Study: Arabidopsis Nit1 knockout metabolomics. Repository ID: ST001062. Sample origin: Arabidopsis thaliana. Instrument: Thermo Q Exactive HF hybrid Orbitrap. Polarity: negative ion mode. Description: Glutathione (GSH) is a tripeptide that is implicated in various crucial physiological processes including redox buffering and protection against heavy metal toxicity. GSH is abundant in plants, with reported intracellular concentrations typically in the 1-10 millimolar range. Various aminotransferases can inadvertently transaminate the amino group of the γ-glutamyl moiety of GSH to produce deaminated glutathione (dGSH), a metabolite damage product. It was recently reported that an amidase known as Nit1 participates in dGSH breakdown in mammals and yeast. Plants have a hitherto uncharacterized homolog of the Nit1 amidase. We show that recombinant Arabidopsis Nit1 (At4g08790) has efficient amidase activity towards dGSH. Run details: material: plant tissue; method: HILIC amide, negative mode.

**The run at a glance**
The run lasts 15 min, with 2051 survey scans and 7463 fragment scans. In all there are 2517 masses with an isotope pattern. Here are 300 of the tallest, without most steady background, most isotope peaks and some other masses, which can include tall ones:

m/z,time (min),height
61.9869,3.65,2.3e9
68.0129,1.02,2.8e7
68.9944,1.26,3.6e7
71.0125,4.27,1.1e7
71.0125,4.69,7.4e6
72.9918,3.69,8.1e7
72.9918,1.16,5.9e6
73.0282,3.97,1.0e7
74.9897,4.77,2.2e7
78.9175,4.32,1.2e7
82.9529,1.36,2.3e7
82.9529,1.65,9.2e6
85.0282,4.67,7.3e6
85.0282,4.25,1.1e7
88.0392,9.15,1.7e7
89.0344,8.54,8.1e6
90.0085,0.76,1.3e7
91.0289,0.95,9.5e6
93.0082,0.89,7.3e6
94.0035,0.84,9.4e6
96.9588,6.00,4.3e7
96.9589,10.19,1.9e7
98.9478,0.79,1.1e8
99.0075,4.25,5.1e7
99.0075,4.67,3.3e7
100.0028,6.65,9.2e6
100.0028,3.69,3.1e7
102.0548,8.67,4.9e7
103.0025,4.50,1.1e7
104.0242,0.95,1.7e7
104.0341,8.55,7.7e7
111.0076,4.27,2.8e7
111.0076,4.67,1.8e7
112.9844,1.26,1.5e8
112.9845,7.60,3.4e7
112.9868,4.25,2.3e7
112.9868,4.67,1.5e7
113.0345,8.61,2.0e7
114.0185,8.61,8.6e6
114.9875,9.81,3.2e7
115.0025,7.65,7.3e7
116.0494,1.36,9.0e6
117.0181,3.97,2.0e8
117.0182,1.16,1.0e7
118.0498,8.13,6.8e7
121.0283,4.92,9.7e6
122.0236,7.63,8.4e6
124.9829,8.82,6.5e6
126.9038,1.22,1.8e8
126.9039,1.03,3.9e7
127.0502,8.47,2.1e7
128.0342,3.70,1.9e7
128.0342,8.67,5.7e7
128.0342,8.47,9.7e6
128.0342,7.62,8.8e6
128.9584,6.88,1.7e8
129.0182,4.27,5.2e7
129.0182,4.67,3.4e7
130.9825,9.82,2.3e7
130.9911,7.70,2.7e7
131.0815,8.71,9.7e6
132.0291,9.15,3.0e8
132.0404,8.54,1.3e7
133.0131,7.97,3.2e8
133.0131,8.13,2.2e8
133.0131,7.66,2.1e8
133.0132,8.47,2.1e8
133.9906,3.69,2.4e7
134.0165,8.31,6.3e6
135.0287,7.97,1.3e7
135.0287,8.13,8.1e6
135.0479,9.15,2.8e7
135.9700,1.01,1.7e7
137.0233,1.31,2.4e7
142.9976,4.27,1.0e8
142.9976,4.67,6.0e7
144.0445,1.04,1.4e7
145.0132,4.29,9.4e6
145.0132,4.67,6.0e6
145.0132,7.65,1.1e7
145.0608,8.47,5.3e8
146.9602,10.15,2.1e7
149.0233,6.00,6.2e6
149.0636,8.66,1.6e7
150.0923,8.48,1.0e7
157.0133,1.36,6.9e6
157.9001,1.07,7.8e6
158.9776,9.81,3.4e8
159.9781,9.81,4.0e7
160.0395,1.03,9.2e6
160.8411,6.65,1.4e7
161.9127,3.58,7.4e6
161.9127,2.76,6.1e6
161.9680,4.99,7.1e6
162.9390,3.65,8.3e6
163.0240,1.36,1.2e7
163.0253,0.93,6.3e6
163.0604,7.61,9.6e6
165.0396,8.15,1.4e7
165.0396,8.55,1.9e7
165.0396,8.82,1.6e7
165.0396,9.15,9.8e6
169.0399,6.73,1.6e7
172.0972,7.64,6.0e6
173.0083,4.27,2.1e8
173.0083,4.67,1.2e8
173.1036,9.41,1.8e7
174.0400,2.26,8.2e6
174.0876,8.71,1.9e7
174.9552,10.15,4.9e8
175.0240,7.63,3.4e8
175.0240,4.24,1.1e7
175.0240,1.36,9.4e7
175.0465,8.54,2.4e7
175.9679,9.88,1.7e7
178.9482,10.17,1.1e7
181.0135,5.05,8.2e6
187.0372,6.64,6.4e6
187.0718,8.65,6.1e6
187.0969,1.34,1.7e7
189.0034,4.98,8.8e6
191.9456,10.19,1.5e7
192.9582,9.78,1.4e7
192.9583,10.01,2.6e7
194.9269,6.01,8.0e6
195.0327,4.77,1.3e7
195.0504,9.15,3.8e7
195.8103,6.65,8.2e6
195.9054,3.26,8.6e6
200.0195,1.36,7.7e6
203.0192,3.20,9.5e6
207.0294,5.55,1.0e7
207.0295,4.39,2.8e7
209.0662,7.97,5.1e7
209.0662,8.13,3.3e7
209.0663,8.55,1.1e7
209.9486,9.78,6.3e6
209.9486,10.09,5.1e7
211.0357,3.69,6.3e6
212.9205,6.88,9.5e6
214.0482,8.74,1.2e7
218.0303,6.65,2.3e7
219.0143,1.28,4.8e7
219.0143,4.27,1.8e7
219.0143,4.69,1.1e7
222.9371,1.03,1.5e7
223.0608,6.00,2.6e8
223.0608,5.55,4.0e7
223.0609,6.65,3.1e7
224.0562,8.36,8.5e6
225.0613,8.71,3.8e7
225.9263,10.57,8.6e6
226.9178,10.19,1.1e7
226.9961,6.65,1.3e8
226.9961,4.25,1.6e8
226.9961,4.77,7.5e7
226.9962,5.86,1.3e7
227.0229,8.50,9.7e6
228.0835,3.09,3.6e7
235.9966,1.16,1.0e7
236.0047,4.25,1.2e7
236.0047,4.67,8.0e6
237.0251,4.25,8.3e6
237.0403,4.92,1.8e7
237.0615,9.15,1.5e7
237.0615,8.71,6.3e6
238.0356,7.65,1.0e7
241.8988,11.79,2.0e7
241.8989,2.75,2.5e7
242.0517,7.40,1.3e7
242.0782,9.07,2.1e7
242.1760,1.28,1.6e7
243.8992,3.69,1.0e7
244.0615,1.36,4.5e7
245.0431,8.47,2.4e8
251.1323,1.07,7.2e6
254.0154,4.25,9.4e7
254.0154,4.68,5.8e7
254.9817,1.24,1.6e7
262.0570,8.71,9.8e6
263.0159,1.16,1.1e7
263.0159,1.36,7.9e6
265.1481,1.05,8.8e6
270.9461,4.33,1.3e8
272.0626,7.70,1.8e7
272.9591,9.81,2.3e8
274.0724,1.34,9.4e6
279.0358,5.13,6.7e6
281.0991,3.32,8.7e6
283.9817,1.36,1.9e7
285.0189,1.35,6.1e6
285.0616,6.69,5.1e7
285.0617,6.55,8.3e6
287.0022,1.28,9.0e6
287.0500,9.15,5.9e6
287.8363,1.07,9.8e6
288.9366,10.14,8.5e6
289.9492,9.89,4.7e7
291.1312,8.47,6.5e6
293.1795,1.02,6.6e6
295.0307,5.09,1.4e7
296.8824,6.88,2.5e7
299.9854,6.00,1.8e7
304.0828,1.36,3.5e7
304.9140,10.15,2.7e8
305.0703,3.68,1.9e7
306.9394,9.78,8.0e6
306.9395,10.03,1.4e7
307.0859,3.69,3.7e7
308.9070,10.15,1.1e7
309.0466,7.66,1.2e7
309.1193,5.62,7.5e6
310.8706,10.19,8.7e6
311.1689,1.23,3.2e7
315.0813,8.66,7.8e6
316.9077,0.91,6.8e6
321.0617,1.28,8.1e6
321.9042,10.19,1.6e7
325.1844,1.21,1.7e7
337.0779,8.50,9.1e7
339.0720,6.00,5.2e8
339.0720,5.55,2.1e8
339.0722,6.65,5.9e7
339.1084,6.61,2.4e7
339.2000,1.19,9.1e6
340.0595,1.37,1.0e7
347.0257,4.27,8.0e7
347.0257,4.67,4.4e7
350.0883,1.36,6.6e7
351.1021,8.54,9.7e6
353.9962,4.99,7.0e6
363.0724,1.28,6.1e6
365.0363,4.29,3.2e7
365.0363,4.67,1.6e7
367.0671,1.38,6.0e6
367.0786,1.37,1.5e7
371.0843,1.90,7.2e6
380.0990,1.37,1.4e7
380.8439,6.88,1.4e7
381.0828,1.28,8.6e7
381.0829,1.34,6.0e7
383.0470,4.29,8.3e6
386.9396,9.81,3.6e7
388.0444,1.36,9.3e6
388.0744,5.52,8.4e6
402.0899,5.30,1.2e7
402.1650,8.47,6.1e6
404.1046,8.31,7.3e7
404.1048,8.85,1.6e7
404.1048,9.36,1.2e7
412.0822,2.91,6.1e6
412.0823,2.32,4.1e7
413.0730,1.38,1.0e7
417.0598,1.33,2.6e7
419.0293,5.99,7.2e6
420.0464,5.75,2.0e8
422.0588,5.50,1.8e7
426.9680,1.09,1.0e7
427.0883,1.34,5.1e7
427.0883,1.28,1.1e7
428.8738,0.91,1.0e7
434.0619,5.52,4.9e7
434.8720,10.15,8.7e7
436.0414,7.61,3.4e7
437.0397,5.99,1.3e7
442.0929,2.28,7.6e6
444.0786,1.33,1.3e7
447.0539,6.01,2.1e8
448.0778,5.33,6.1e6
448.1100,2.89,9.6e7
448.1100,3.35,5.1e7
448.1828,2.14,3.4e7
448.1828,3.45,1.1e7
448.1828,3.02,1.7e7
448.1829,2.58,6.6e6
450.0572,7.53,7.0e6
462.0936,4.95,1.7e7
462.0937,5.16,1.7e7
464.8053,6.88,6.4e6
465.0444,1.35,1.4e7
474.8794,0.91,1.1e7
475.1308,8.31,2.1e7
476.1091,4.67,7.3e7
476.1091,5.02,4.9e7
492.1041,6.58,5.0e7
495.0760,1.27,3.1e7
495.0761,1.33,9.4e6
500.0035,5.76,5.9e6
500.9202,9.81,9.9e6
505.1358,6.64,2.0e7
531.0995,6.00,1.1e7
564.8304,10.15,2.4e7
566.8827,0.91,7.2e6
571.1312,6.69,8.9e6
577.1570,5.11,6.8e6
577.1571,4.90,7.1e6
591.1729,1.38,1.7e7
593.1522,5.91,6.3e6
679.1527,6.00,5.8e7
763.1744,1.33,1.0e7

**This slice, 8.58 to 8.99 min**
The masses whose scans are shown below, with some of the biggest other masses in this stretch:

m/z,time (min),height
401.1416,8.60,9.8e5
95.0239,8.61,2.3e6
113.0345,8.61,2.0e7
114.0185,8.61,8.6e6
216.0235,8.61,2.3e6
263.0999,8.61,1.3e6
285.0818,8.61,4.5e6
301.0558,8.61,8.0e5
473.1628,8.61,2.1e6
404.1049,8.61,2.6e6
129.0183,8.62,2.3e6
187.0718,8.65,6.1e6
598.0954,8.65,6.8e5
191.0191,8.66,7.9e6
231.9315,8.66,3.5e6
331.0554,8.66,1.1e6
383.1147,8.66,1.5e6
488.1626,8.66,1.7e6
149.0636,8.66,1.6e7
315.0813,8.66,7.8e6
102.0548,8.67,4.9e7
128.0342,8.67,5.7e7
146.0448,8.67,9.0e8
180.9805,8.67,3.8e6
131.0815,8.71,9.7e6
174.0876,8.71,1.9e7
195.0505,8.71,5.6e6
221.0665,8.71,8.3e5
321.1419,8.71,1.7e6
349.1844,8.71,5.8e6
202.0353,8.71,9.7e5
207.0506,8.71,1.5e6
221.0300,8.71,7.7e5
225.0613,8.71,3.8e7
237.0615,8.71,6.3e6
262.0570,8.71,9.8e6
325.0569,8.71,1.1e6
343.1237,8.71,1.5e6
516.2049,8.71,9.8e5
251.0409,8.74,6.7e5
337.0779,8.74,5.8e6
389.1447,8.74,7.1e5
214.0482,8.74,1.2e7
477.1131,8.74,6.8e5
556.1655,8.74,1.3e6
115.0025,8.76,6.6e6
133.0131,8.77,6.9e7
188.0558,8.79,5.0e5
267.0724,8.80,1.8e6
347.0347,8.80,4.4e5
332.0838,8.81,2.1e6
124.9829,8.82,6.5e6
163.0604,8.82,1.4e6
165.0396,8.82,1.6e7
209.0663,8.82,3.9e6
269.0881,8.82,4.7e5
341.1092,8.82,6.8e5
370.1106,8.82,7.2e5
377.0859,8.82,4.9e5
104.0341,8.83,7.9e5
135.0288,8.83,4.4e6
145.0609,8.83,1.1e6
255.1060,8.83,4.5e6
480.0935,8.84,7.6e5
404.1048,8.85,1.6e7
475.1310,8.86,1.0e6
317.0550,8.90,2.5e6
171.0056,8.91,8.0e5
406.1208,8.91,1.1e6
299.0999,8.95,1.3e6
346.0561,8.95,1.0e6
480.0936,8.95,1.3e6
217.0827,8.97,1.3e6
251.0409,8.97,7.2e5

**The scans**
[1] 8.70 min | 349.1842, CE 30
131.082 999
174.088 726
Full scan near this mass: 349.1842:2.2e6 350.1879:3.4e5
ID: Ion formula C12H25N6O6-; adduct and structure open. (p = 0.98)

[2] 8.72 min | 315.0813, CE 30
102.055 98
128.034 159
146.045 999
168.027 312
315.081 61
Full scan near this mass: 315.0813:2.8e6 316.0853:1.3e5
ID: By mass alone: 128.034 C5H6NO3-, 102.055 C4H8NO2-. Candidate ion formulas, none certain: C12H15N2O8-, score 0.22.

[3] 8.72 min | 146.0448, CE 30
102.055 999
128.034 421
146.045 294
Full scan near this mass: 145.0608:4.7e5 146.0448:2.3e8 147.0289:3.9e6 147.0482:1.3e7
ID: Ion C5H8NO4-, likely [M-H]- of C5H9NO4; structure open. (p = 0.92).
Possible structures for C5H9NO4 [M-H]- (probability): glutamic acid, NC(CCC(=O)O)C(=O)O 0.44 | threo-beta-Methylaspartic acid, CC(C(=O)O)C(N)C(=O)O 0.10 | something else 0.46

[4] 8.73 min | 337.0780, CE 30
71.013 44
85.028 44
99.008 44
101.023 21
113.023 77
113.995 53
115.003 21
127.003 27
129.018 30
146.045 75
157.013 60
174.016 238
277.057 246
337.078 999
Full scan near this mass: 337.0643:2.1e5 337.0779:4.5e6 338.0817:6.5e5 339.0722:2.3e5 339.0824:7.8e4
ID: Mass differences fit C6H12O6 to 157.013. By mass alone: 127.003 C5H3O4-, 113.023 C5H5O3-, 101.023 C4H5O3-, 99.008 C4H3O3-, 71.013 C3H3O2-. Often a marker: 113.023 (hexuronic acid or hexose fragment); isomers are possible. Candidate ion formulas, none certain: C13H13N4O7-, score 0.30.

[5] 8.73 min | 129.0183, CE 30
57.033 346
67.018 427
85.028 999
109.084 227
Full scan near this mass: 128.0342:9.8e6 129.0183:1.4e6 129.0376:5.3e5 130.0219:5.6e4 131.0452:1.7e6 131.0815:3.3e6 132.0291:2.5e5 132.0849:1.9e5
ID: Mass differences fit CO2 to 85.028. Ion formula probably C5H5O4-. (p = 0.68)

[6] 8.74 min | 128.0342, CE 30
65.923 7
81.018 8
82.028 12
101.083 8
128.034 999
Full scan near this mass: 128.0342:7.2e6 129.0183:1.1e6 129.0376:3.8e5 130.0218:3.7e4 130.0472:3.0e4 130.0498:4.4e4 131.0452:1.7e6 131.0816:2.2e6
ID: Elutes with scan 3, whose fragments include this mass, so it may be a piece formed before the scan. From this scan alone: Mass differences fit CH2O2 to 82.028. Ion formula probably C5H6NO3-.

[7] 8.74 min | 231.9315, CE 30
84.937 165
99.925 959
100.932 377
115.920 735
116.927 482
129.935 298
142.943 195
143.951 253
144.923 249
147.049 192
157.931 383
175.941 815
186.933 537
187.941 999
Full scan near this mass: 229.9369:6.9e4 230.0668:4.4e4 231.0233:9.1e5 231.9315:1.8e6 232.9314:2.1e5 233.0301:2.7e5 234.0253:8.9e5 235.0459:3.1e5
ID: Likely inorganic or metal-containing ion. (p = 0.80)

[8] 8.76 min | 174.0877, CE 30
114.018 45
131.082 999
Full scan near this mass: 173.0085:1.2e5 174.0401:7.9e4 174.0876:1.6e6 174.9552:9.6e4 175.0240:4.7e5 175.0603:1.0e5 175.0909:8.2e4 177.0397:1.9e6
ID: Mass differences fit HNCO to 131.082. Likely Citrulline, NC(=O)NCCCC(N)C(=O)O (C6H13N3O3, [M-H]-). (p = 0.78).
Possible structures for C6H13N3O3 [M-H]- (probability): Citrulline, NC(=O)NCCCC(N)C(=O)O 0.78 | something else 0.22

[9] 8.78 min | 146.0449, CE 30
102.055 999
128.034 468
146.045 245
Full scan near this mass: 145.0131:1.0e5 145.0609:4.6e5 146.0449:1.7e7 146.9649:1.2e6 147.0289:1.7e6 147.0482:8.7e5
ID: Mass differences fit H2O to 128.034, CO2 to 102.055. Ion formula C5H8NO4-; adduct and structure open. This scan alone may not settle the call. (p = 0.97)

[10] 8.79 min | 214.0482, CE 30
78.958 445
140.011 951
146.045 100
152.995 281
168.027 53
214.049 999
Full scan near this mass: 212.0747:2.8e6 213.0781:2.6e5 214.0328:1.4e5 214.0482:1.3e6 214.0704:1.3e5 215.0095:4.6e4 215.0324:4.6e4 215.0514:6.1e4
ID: Ion formula C5H13NO6P-; adduct and structure open. (p = 1.00)

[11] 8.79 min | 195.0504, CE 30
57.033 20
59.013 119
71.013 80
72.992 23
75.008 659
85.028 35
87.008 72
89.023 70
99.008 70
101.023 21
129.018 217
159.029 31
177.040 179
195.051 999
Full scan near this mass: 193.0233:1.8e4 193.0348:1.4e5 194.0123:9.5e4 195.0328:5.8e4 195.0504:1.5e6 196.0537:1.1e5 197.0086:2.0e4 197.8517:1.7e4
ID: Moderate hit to Gluconic acid, OC(CO)C(O)C(O)C(O)C(=O)O; C6H12O7 as [M-H]-. The formula is firmer than the structure.

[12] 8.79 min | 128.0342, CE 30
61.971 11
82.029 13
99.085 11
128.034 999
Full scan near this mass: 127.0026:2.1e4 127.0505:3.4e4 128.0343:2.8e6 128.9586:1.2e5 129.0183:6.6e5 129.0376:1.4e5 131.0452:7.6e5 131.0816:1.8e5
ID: Comes out with scan 3, whose fragments include this mass, so it may be a piece formed before the scan. From this scan alone: Mass differences fit CH2O2 to 82.029. Ion formula probably C5H6NO3-.

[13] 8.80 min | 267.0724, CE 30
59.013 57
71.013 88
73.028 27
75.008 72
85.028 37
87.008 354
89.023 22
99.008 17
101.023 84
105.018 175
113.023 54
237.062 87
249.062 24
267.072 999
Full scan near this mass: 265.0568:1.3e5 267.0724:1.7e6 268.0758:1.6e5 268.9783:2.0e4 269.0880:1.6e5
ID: Mass differences fit C6H10O5 to 105.018, C6H12O6 to 87.008. By mass alone: 105.018 C3H5O4-, 101.023 C4H5O3-, 87.008 C3H3O3-, 75.008 C2H3O3-, 71.013 C3H3O2-. Candidate ion formulas, none certain: C9H15O9-, score 0.69; C10H11N4O5-, score 0.24. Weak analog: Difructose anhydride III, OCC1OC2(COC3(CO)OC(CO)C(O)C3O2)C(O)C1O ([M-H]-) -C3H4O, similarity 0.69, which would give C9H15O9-.

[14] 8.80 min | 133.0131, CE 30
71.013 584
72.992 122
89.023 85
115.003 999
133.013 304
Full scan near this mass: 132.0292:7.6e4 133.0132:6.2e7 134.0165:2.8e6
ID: Ion formula C4H5O5-; adduct and structure open. (p = 0.92)

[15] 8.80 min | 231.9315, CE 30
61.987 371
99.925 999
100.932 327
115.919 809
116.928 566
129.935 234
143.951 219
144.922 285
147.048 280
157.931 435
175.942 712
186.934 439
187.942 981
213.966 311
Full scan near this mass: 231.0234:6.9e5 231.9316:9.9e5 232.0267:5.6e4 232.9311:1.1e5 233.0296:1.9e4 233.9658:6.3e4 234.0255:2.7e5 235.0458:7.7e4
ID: Likely inorganic or metal-containing ion. (p = 0.80)

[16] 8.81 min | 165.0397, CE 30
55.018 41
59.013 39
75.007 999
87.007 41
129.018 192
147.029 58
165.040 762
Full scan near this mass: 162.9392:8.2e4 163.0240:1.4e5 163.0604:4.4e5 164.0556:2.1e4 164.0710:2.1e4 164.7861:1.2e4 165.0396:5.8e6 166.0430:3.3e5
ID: Mass differences fit 2 H2O to 129.018. Likely Xylonic acid, O=C(O)C(O)C(O)C(O)CO (C5H10O6, [M-H]-). (p = 0.79).
Possible structures for C5H10O6 [M-H]- (probability): Xylonic acid, O=C(O)C(O)C(O)C(O)CO 0.79 | something else 0.21

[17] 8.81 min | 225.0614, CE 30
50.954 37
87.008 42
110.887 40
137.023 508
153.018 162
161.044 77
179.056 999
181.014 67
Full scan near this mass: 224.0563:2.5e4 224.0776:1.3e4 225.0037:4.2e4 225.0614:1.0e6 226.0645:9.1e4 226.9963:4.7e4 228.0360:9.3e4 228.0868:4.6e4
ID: Ion formula C7H13O8-; adduct and structure open. (p = 1.00)

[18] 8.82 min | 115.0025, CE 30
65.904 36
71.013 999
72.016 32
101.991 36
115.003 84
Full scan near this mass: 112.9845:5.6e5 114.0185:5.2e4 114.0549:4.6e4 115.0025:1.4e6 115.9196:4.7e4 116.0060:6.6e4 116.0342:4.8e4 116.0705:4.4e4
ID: Mass differences fit CO2 to 71.013. Ion C4H3O4-, likely [M-H]- of C4H4O4; structure open. This scan alone may not settle the call. (p = 0.75).
Possible structures for C4H4O4 [M-H]- (probability): Fumaric acid, O=C(O)C=CC(=O)O 0.29 | 3-hydroxy-4-oxobut-2-enoic acid, O=CC(O)=CC(=O)O 0.03 | something else 0.68

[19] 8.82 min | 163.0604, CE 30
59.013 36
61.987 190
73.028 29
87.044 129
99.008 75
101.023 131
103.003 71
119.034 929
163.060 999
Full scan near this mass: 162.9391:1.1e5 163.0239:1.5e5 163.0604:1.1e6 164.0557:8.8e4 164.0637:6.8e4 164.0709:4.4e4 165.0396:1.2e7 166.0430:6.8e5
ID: Ion formula probably C6H11O5-. (p = 0.83)

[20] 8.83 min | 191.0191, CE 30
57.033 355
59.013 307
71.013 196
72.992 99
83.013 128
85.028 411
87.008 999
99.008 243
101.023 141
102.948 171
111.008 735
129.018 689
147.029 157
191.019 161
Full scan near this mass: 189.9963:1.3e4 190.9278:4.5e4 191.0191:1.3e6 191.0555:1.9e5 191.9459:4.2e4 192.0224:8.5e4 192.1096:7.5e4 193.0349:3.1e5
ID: Mass differences fit CO2 to 147.029. Tentatively Citric acid, O=C(O)CC(O)(CC(=O)O)C(=O)O or a related isomer (C6H8O7, [M-H]-). (p = 0.65).
Possible structures for C6H8O7 [M-H]- (probability): Citric acid, O=C(O)CC(O)(CC(=O)O)C(=O)O 0.32 | Glucaro-1,4-lactone, O=C1OC(C(O)C(=O)O)C(O)C1O 0.05 | something else 0.63

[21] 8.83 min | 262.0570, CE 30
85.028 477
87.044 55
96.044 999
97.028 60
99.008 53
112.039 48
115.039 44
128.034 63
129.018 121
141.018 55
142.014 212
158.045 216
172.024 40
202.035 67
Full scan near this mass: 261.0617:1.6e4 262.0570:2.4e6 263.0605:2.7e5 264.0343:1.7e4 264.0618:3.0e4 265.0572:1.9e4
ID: Ion C9H12NO8-, likely [M-H]- of C9H13NO8; structure open. (p = 0.97).
Possible structures for C9H13NO8 [M-H]- (probability): Ascorbalamic acid, O=C(O)C1CC(O)(C2(O)OCC(O)C2O)C(=O)N1 0.27 | O=C1NC(=O)C(C2OC(CO)C(O)C(O)C2O)O1 0.05 | something else 0.68

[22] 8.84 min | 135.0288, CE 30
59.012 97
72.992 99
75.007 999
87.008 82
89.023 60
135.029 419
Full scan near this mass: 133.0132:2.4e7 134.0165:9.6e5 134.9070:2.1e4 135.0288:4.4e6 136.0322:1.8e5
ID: Putatively Threonic acid (C4H8O5, [M-H]-): O=C(O)C(O)C(O)CO

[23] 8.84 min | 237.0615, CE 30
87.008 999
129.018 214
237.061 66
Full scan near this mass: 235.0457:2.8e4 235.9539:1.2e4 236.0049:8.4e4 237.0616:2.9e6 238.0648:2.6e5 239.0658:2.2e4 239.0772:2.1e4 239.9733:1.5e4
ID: Tentatively O=C(O)C(=O)CC(O)C(O)C(O)C(O)CO (C8H14O8, [M-H]-). (p = 0.52).
Possible structures for C8H14O8 [M-H]- (probability): O=C(O)C(=O)CC(O)C(O)C(O)C(O)CO 0.52 | 3-Deoxy-manno-oct-2-ulosonic acid, O=C(O)C1(O)CC(O)C(O)C(C(O)CO)O1 0.26 | something else 0.22

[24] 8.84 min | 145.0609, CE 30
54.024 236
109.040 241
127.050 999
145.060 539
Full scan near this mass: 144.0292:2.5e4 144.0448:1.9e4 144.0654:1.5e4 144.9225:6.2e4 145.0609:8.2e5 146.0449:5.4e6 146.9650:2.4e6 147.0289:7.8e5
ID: Ion formula C5H9N2O3-; adduct and structure open. (p = 0.92)

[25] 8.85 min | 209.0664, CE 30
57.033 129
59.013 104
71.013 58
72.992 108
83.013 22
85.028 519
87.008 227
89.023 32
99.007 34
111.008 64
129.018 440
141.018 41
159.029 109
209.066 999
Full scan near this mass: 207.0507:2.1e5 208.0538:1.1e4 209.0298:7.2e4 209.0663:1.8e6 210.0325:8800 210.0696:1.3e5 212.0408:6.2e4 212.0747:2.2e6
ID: Ion formula C7H13O7-; adduct and structure open. (p = 1.00)

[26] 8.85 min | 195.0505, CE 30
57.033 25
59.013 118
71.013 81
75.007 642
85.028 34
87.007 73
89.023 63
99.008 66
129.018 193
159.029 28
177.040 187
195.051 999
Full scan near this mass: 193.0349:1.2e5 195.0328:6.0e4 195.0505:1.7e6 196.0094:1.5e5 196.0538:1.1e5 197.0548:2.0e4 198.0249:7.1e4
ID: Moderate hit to Gluconic acid, O=C(O)C(O)C(O)C(O)C(O)CO; C6H12O7 as [M-H]-. The formula is firmer than the structure.

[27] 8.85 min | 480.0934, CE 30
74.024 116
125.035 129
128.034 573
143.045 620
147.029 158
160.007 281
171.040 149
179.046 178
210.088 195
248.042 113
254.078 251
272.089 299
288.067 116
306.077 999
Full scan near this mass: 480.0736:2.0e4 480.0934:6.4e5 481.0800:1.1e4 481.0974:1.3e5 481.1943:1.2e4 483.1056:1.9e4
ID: Ion C16H22N3O12S-, likely [M-H]- of C16H23N3O12S; structure open. (p = 0.92). Likely class: Carboxylic acids and derivatives.
Possible structures for C16H23N3O12S [M-H]- (probability): NC(CCC(=O)NC(CSC(C(=O)O)C(CC(=O)O)C(=O)O)C(=O)NCC(=O)O)C(=O)O (in silico) 0.15 | NC(CCC(=O)O)C(=O)NC(CSC(C(=O)O)C(CC(=O)O)C(=O)O)C(=O)NCC(=O)O 0.05 | something else 0.80

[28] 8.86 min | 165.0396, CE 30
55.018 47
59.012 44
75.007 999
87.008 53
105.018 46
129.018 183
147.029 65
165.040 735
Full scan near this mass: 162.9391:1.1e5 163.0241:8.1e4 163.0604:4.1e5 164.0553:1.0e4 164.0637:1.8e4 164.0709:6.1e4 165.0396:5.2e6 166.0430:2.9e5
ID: Mass differences fit 2 H2O to 129.018. Likely Xylonic acid, O=C(O)C(O)C(O)C(O)CO (C5H10O6, [M-H]-). (p = 0.79).
Possible structures for C5H10O6 [M-H]- (probability): Xylonic acid, O=C(O)C(O)C(O)C(O)CO 0.79 | something else 0.21

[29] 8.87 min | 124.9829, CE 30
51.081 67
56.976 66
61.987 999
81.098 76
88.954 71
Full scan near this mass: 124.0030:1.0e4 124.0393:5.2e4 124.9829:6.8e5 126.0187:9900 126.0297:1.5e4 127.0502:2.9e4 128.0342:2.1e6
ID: Likely inorganic or metal-containing ion. (p = 0.65)

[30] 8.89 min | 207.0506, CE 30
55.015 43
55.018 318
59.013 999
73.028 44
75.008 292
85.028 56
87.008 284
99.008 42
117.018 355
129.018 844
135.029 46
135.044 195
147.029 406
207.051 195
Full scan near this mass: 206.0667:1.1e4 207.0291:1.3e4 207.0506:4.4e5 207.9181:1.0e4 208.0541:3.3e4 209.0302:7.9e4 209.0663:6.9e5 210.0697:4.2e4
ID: Ion formula C7H11O7-; adduct and structure open. (p = 0.99)

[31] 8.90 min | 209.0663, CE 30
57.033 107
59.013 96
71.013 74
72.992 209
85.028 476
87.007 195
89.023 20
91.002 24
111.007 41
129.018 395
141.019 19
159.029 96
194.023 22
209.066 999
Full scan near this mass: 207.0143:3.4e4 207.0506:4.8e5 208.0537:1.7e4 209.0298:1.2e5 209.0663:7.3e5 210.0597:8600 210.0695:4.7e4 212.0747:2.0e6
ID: Ion formula C7H13O7-; adduct and structure open. (p = 1.00)

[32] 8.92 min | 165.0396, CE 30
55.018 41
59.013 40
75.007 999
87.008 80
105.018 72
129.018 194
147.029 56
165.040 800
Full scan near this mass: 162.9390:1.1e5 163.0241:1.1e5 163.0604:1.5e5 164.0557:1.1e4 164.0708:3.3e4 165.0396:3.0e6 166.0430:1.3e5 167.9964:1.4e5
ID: Mass differences fit 2 H2O to 129.018. Likely Xylonic acid, O=C(O)C(O)C(O)C(O)CO (C5H10O6, [M-H]-). (p = 0.79).
Possible structures for C5H10O6 [M-H]- (probability): Xylonic acid, O=C(O)C(O)C(O)C(O)CO 0.79 | something else 0.21

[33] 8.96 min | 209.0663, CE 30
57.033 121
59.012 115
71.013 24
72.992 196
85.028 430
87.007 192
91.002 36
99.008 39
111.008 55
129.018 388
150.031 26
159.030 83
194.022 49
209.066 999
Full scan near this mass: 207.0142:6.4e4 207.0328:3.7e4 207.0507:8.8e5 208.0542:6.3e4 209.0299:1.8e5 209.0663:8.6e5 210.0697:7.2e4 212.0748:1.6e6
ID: Ion formula C7H13O7-; adduct and structure open. (p = 1.00)

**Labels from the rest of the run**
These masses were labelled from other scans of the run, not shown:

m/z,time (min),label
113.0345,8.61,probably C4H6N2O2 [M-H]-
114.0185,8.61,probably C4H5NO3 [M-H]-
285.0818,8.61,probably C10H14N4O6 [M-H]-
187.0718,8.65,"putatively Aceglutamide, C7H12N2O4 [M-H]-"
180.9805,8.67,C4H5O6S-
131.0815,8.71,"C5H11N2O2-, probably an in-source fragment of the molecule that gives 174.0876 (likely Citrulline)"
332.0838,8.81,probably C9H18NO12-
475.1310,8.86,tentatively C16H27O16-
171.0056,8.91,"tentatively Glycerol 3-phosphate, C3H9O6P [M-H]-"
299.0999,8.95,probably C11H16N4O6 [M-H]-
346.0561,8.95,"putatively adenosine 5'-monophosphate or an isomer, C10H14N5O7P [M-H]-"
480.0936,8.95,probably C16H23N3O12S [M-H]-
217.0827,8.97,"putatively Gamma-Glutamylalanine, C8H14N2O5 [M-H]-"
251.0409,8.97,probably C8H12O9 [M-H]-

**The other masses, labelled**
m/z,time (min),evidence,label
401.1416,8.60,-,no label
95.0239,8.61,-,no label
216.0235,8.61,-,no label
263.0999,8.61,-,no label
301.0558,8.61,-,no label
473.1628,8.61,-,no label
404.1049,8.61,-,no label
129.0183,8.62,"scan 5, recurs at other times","tentatively C5H5O4- (perhaps background, or a peak's tail)"
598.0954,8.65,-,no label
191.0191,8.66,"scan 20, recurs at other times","tentatively Citric acid or an isomer, C6H8O7 [M-H]- (perhaps background, or a peak's tail)"
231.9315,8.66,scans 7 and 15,probably an inorganic or metal-containing ion
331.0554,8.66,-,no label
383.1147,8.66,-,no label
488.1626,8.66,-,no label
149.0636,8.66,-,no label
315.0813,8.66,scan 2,no label
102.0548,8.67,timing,probably an in-source fragment of the molecule that gives 146.0448 (C5H9NO4)
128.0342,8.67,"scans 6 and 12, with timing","C5H6NO3-, probably an in-source fragment of the molecule that gives 146.0448 (C5H9NO4)"
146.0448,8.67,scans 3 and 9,probably C5H9NO4 [M-H]-
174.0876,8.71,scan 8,"likely Citrulline, C6H13N3O3 [M-H]-"
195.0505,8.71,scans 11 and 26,"tentatively Gluconic acid or an isomer, C6H12O7 [M-H]-"
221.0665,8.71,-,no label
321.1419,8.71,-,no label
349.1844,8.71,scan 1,C12H25N6O6-
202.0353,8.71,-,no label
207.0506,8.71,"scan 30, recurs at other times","C7H11O7- (perhaps background, or a peak's tail)"
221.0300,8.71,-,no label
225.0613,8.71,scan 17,C7H13O8-
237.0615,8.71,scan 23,"tentatively O=C(O)C(=O)CC(O)C(O)C(O)C(O)CO, C8H14O8 [M-H]-"
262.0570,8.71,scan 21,probably C9H13NO8 [M-H]-
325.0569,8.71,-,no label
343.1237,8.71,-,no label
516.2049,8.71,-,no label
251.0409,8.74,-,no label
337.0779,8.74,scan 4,no label
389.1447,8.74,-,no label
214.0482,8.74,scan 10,C5H13NO6P-
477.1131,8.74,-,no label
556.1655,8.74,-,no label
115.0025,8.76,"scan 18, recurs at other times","probably C4H4O4 [M-H]- (perhaps background, or a peak's tail)"
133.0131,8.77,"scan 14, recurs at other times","C4H5O5- (perhaps background, or a peak's tail)"
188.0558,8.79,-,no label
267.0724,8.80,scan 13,no label
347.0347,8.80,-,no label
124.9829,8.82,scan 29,probably an inorganic or metal-containing ion
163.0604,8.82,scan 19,tentatively C6H11O5-
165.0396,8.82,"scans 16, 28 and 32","likely Xylonic acid, C5H10O6 [M-H]-"
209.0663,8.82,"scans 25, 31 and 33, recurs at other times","C7H13O7- (perhaps background, or a peak's tail)"
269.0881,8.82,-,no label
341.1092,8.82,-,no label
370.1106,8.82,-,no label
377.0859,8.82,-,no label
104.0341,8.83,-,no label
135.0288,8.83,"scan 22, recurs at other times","putatively Threonic acid, C4H8O5 [M-H]- (perhaps background, or a peak's tail)"
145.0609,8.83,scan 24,C5H9N2O3-
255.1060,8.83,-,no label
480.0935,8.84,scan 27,probably C16H23N3O12S [M-H]-
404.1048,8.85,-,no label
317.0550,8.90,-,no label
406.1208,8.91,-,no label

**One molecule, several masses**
- At 8.67 min, 3 masses probably come from one molecule, C5H9NO4: 146.0448 [M-H]-, 102.0548 fragment and 128.0342 fragment.
- At 8.71 min, 2 masses probably come from one molecule, likely Citrulline (C6H13N3O3): 174.0876 [M-H]- and 131.0815 fragment.